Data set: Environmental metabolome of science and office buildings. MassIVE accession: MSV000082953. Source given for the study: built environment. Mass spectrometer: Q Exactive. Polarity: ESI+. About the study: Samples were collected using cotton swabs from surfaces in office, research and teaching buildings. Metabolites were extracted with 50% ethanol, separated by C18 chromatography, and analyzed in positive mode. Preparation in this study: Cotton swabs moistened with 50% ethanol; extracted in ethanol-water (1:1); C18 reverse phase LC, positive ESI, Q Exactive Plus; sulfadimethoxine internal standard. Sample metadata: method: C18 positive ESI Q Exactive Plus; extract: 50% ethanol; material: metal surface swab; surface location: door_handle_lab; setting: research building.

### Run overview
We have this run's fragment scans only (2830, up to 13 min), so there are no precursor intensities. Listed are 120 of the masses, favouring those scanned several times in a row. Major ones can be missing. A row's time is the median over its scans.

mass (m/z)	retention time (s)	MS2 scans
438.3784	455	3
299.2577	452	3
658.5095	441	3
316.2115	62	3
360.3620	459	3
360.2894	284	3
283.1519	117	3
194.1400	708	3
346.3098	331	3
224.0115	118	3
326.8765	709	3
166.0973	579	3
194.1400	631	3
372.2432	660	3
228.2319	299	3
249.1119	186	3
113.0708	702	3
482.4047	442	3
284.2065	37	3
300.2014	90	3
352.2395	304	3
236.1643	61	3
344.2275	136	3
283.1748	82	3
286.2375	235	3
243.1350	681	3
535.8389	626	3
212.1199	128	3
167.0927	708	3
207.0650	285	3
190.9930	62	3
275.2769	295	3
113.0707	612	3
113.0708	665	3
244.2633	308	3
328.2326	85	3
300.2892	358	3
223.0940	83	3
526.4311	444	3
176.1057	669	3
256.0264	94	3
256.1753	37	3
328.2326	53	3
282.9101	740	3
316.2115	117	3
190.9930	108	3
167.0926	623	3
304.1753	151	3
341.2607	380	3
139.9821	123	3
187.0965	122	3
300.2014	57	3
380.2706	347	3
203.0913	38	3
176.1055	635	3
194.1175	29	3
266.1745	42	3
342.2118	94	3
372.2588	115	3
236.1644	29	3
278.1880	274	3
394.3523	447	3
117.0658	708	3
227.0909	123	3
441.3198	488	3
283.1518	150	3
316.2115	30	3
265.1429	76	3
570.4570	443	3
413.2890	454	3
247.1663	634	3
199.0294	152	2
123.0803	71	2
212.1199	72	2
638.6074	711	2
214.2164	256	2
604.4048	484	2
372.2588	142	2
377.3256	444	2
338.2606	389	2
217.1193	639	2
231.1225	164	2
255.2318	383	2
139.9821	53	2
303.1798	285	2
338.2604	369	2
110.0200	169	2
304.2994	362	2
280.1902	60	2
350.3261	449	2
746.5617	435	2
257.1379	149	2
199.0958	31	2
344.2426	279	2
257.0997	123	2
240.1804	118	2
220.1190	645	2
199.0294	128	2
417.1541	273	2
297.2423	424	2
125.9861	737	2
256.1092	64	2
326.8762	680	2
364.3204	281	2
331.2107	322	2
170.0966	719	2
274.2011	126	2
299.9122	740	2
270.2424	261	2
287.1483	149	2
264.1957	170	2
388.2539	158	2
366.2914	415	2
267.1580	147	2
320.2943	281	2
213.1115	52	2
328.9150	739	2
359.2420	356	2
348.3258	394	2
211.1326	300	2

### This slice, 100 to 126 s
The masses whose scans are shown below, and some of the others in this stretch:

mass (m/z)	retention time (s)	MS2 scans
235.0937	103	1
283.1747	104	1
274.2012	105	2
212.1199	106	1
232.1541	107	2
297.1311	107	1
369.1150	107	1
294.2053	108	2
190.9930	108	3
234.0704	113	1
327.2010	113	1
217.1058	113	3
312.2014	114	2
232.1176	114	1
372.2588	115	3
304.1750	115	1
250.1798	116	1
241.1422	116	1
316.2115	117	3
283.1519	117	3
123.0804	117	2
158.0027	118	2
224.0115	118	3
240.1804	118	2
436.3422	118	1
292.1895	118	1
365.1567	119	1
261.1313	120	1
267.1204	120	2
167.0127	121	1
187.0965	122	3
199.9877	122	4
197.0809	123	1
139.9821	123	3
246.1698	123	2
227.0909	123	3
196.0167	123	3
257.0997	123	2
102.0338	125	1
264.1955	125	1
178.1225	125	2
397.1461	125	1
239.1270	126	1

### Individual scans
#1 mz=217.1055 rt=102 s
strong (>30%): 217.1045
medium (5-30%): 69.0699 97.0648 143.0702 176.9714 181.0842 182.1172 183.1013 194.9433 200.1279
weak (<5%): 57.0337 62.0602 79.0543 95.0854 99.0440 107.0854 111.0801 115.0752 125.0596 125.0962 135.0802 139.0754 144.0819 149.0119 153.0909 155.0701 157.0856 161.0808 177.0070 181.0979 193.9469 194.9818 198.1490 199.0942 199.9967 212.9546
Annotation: Losses from the precursor: H2O to 199.0942, 2 H2O to 181.0842. Fragments with one fitting formula: 161.0808 C7H13O4+, 157.0856 C8H13O3+, 155.0701 C8H11O3+, 153.0909 C9H13O2+, 143.0702 C7H11O3+, 139.0754 C8H11O2+, 125.0962 C8H13O+, 125.0596 C7H9O2+, 115.0752 C6H11O2+, 111.0801 C7H11O+, 107.0854 C8H11+, 99.0440 C5H7O2+, 97.0648 C6H9O+, 95.0854 C7H11+, 79.0543 C6H7+, 69.0699 C5H9+, 62.0602 C2H8NO+, 57.0337 C3H5O+.

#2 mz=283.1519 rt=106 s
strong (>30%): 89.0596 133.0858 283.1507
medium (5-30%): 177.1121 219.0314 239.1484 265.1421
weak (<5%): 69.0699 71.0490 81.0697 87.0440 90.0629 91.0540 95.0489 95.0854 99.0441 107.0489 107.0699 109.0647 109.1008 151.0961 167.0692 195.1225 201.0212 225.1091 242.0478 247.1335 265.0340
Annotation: Candidate ion formulas, none certain: C13H24NaO5+ 0.10. Fragments with one fitting formula: 133.0858 C6H13O3+, 89.0596 C4H9O2+. Often a marker: 133.0858 (polyethylene glycol unit), 89.0596 (polyethylene glycol unit); isomers are possible.

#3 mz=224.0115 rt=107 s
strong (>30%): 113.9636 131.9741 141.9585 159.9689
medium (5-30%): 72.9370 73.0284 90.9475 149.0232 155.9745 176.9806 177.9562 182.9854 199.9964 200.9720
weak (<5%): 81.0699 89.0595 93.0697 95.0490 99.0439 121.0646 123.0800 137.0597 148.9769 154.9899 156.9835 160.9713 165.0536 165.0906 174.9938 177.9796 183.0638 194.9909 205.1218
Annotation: Reads as iron adduct ion (FeC7H10N3O2+). Estimated probability 0.86.

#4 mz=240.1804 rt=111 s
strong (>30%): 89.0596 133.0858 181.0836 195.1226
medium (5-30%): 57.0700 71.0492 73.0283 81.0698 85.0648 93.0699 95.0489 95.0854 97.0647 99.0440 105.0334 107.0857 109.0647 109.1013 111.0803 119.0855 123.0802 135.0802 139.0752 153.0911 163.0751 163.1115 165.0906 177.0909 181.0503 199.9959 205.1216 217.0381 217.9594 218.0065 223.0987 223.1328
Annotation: Ion formula probably C10H26NO5+. This scan alone may not settle the call.

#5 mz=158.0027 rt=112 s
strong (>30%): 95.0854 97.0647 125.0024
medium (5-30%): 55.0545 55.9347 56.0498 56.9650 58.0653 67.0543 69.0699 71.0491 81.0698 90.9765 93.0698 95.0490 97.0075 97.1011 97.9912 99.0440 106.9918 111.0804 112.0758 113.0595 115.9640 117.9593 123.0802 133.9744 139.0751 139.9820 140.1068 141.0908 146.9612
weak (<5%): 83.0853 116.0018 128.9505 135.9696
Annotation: No confident match or formula.

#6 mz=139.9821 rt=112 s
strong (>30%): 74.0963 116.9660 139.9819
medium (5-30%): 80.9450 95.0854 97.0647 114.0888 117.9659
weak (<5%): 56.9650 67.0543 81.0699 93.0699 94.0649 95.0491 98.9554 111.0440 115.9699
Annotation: Reads as inorganic or metal-containing ion. This scan alone may not settle the call. Estimated probability 0.78.

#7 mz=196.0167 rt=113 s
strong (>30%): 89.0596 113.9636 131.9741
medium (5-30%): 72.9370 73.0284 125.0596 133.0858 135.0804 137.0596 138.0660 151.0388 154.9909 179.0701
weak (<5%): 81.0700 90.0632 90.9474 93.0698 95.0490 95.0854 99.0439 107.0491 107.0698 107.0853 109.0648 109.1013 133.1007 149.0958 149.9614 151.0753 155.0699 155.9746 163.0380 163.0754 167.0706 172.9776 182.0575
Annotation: Reads as iron adduct ion (FeC6H10N3O+). Estimated probability 0.52.

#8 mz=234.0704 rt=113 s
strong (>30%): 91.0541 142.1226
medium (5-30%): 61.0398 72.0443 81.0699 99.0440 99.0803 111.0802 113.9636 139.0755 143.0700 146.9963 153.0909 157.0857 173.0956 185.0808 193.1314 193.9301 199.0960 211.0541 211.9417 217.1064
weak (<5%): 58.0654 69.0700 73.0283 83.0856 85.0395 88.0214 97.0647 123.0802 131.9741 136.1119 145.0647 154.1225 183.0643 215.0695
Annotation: Fragments with one fitting formula: 91.0541 C7H7+, 81.0699 C6H9+, 72.0443 C3H6NO+. Often a marker: 91.0541 (benzyl or tropylium); isomers are possible.

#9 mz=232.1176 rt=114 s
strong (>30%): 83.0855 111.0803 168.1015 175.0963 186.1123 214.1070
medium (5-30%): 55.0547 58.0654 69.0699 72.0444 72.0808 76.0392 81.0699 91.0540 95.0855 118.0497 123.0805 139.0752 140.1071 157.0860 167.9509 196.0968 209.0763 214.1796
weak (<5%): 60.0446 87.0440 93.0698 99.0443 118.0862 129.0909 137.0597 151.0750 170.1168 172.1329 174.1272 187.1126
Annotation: Formula C10H17NO5, ion [M+H]+. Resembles Suberyl glycine (O=C(O)CCCCCCC(O)=NCC(=O)O) but not peak for peak; possibly an isomer.
Annotated peaks:
55.0547 C4H7+
69.0699 C5H9+
76.0392 C2H6NO2+
83.0855 C6H11+
93.0698 C7H9+
95.0855 C7H11+
111.0803 C7H11O+
123.0805 C8H11O+
129.0909 C7H13O2+
139.0752 C8H11O2+ (loss of C2H7NO3)
140.1071 C8H14NO+ (loss of C2H4O4)
151.0750 C9H11O2+
157.0860 C8H13O3+ (loss of C2H5NO2)
168.1015 C9H14NO2+ (loss of CH2O2 + H2O)
175.0963 C8H15O4+ (loss of C2H3NO)
186.1123 C9H16NO3+ (loss of CH2O2)
196.0968 C10H14NO3+ (loss of 2 H2O)
214.1070 C10H16NO4+ (loss of H2O)

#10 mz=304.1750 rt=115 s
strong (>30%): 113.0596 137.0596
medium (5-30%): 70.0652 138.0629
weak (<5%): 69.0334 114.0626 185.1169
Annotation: [M+NH4]+ of C14H22O6, probably C=C(C)C(=O)OCCOCCOCCOC(=O)C(=C)C. Estimated probability 0.76.
Possible structures for C14H22O6 [M+NH4]+ (probability):
0.76 C=C(C)C(=O)OCCOCCOCCOC(=O)C(=C)C
0.24 something else
Annotated peaks:
113.0596 C6H9O2+
137.0596 C8H9O2+

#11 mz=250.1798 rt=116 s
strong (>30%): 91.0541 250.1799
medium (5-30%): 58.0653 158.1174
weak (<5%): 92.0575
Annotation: Ion C15H24NO2+, likely [M]+ of C15H24NO2; structure open. Estimated probability 0.91. Likely class: Benzene and substituted derivatives.
Possible structures for C15H24NO2 [M]+ (probability):
0.23 C[N+](C)(CCCCCC(=O)O)Cc1ccccc1 (in silico)
0.77 something else
Annotated peaks:
58.0653 C3H8N+
91.0541 C7H7+
158.1174 C8H16NO2+ (loss of C7H8)
250.1799 C15H24NO2+ precursor

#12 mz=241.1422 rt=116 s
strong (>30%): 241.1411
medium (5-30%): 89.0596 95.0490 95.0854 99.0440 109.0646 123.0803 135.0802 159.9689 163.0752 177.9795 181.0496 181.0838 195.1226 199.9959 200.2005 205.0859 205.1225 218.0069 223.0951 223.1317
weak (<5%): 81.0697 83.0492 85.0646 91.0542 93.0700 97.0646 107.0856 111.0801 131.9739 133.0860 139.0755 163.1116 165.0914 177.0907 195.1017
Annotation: Losses from the precursor: H2O to 223.1317, C6H10O4 to 95.0854. Fragments with one fitting formula: 165.0914 C10H13O2+, 163.1116 C11H15O+, 139.0755 C8H11O2+, 135.0802 C9H11O+, 133.0860 C6H13O3+, 123.0803 C8H11O+, 111.0801 C7H11O+, 109.0646 C7H9O+, 107.0856 C8H11+, 99.0440 C5H7O2+, 97.0646 C6H9O+, 95.0854 C7H11+, 95.0490 C6H7O+, 93.0700 C7H9+, 91.0542 C7H7+, 89.0596 C4H9O2+, 85.0646 C5H9O+, 83.0492 C5H7O+, 81.0697 C6H9+. Often a marker: 133.0860 (polyethylene glycol unit), 91.0542 (benzyl or tropylium), 89.0596 (polyethylene glycol unit); isomers are possible.

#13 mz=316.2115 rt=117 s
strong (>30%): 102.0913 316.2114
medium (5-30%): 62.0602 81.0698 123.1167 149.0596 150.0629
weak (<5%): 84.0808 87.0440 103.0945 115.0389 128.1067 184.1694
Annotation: Ion C16H30NO5+, likely [M+H]+ of C16H29NO5; structure open. Estimated probability 0.89. Likely class: Fatty Acyls.
Possible structures for C16H29NO5 [M+H]+ (probability):
0.11 COC(=O)CCC(=O)OCCN1C(C)(C)CC(O)CC1(C)C
0.03 CC1(C)CC(OC(=O)CCCC(=O)O)CC(C)(C)N1CCO (in silico)
0.03 COC(=O)CCC(=O)OC1CC(C)(C)N(CCO)C(C)(C)C1 (in silico)
0.83 something else
Annotated peaks:
62.0602 C2H8NO+
81.0698 C6H9+
87.0440 C4H7O2+
102.0913 C5H12NO+
123.1167 C9H15+
149.0596 C9H9O2+
316.2114 C16H30NO5+ precursor

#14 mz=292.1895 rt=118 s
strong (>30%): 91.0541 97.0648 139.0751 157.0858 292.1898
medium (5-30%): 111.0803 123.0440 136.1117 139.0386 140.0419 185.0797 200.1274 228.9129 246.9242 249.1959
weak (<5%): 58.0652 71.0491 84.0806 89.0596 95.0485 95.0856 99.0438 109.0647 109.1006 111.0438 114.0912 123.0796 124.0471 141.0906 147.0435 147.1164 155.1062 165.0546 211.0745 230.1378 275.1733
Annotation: Ion formula probably C17H26NO3+. Estimated probability 0.88. Likely class: Benzene and substituted derivatives.
Annotated peaks:
58.0652 C3H8N+
71.0491 C4H7O+
84.0806 C5H10N+
91.0541 C7H7+
95.0856 C7H11+
97.0648 C6H9O+
99.0438 C5H7O2+
109.0647 C7H9O+
111.0438 C6H7O2+
111.0803 C7H11O+
114.0912 C6H12NO+
123.0440 C7H7O2+
136.1117 C9H14N+
139.0386 C7H7O3+
139.0751 C8H11O2+
147.0435 C9H7O2+
157.0858 C8H13O3+
165.0546 C9H9O3+
200.1274 C10H18NO3+ (loss of C7H8)
292.1898 C17H26NO3+ precursor

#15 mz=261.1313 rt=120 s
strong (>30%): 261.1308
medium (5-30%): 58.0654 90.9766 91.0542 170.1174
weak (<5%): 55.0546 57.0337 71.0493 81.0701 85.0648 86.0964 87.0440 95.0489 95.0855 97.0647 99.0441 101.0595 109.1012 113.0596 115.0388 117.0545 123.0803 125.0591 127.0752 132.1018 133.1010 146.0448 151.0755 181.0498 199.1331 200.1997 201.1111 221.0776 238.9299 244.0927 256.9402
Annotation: [M+Na]+ of C10H22O6; best candidate, uncertain: pentaethylene glycol, OCCOCCOCCOCCOCCO. Another ion of the same compound would help confirm this. Estimated probability 0.58.
Annotated peaks:
55.0546 C4H7+
57.0337 C3H5O+
71.0493 C4H7O+
81.0701 C6H9+
85.0648 C5H9O+
87.0440 C4H7O2+
91.0542 C7H7+
95.0489 C6H7O+
95.0855 C7H11+
97.0647 C6H9O+
99.0441 C5H7O2+
101.0595 C5H9O2+
109.1012 C8H13+
113.0596 C6H9O2+
115.0388 C5H7O3+
117.0545 C5H9O3+
123.0803 C8H11O+
125.0591 C7H9O2+
127.0752 C7H11O2+
133.1010 C10H13+
151.0755 C9H11O2+
201.1111 C10H17O4+
261.1308 C10H22NaO6+ precursor

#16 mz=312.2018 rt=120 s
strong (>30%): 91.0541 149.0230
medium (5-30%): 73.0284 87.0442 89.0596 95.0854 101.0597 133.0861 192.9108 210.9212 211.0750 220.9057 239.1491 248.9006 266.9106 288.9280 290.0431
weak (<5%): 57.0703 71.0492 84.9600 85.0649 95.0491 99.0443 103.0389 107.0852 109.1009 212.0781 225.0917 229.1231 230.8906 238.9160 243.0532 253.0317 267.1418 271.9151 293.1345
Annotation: Ion C13H30NO7+, likely [M+NH4]+ of C13H26O7; structure open. This scan alone may not settle the call. Estimated probability 0.70.
Annotated peaks:
71.0492 C4H7O+
73.0284 C3H5O2+
87.0442 C4H7O2+
89.0596 C4H9O2+
91.0541 C7H7+
95.0854 C7H11+
101.0597 C5H9O2+
133.0861 C6H13O3+
239.1491 C10H23O6+ (loss of C3H7NO)

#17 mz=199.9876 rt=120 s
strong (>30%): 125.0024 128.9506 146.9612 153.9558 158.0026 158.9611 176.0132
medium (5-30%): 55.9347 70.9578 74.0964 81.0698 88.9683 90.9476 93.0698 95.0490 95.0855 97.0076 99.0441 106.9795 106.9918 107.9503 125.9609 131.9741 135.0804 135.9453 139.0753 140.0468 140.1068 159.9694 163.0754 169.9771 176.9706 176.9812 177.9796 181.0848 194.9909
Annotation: Reads as iron adduct ion (FeC5H8N2O3+). Estimated probability 0.95.

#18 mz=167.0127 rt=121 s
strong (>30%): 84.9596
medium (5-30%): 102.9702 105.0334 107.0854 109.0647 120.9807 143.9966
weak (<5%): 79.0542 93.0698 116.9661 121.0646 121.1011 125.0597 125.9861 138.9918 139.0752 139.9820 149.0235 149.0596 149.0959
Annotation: Reads as inorganic or metal-containing ion. Estimated probability 0.80.

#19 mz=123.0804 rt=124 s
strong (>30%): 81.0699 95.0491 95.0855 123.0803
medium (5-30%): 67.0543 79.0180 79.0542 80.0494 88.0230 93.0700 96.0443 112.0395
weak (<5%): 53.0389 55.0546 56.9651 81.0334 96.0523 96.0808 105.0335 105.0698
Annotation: Ion C8H11O+, likely [M+H]+ of C8H10O; structure open. Estimated probability 0.85.
Annotated peaks:
53.0389 C4H5+ (loss of C4H6O)
55.0546 C4H7+ (loss of C4H4O)
67.0543 C5H7+ (loss of C3H4O)
79.0180 C5H3O+ (loss of C3H8)
79.0542 C6H7+ (loss of C2H4O)
81.0334 C5H5O+ (loss of C3H6)
81.0699 C6H9+ (loss of C2H2O)
93.0700 C7H9+ (loss of CH2O)
95.0491 C6H7O+ (loss of C2H4)
95.0855 C7H11+ (loss of CO)
105.0698 C8H9+ (loss of H2O)
123.0803 C8H11O+ precursor

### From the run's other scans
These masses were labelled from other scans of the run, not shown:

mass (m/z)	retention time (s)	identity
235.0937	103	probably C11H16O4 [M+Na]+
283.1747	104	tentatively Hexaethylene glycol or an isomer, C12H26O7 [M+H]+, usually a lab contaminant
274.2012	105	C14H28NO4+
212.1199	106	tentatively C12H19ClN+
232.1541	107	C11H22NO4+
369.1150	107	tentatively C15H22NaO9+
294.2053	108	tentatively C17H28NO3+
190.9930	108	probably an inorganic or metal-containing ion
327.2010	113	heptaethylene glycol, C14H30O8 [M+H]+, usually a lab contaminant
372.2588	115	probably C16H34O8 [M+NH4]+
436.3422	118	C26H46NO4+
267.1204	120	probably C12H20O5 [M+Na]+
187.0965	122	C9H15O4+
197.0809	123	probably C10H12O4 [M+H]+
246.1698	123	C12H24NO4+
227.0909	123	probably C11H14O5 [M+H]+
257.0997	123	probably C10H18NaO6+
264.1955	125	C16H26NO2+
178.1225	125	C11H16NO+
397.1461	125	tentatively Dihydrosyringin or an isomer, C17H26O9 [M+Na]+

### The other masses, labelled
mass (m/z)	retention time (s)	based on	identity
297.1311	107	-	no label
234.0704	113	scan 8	no label
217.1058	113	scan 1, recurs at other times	no label (perhaps background, or a peak's tail)
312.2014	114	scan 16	probably C13H26O7 [M+NH4]+
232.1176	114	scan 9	tentatively Suberyl glycine or an isomer, C10H17NO5 [M+H]+
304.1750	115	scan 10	likely C=C(C)C(=O)OCCOCCOCCOC(=O)C(=C)C, C14H22O6 [M+NH4]+, usually a lab contaminant
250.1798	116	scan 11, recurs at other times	probably C15H24NO2 [M]+ (perhaps background, or a peak's tail)
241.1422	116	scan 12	no label
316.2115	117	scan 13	probably C16H29NO5 [M+H]+
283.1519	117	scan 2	no label
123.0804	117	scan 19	probably C8H10O [M+H]+
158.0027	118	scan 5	no label
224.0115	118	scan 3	probably an iron adduct ion
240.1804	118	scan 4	tentatively C10H26NO5+
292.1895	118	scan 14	tentatively C17H26NO3+
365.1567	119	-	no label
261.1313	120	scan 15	tentatively pentaethylene glycol, C10H22O6 [M+Na]+, usually a lab contaminant
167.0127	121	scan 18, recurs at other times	probably an inorganic or metal-containing ion (perhaps background, or a peak's tail)
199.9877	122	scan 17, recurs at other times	probably an iron adduct ion (perhaps background, or a peak's tail)
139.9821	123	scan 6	probably an inorganic or metal-containing ion
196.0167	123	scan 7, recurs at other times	probably an iron adduct ion (perhaps background, or a peak's tail)
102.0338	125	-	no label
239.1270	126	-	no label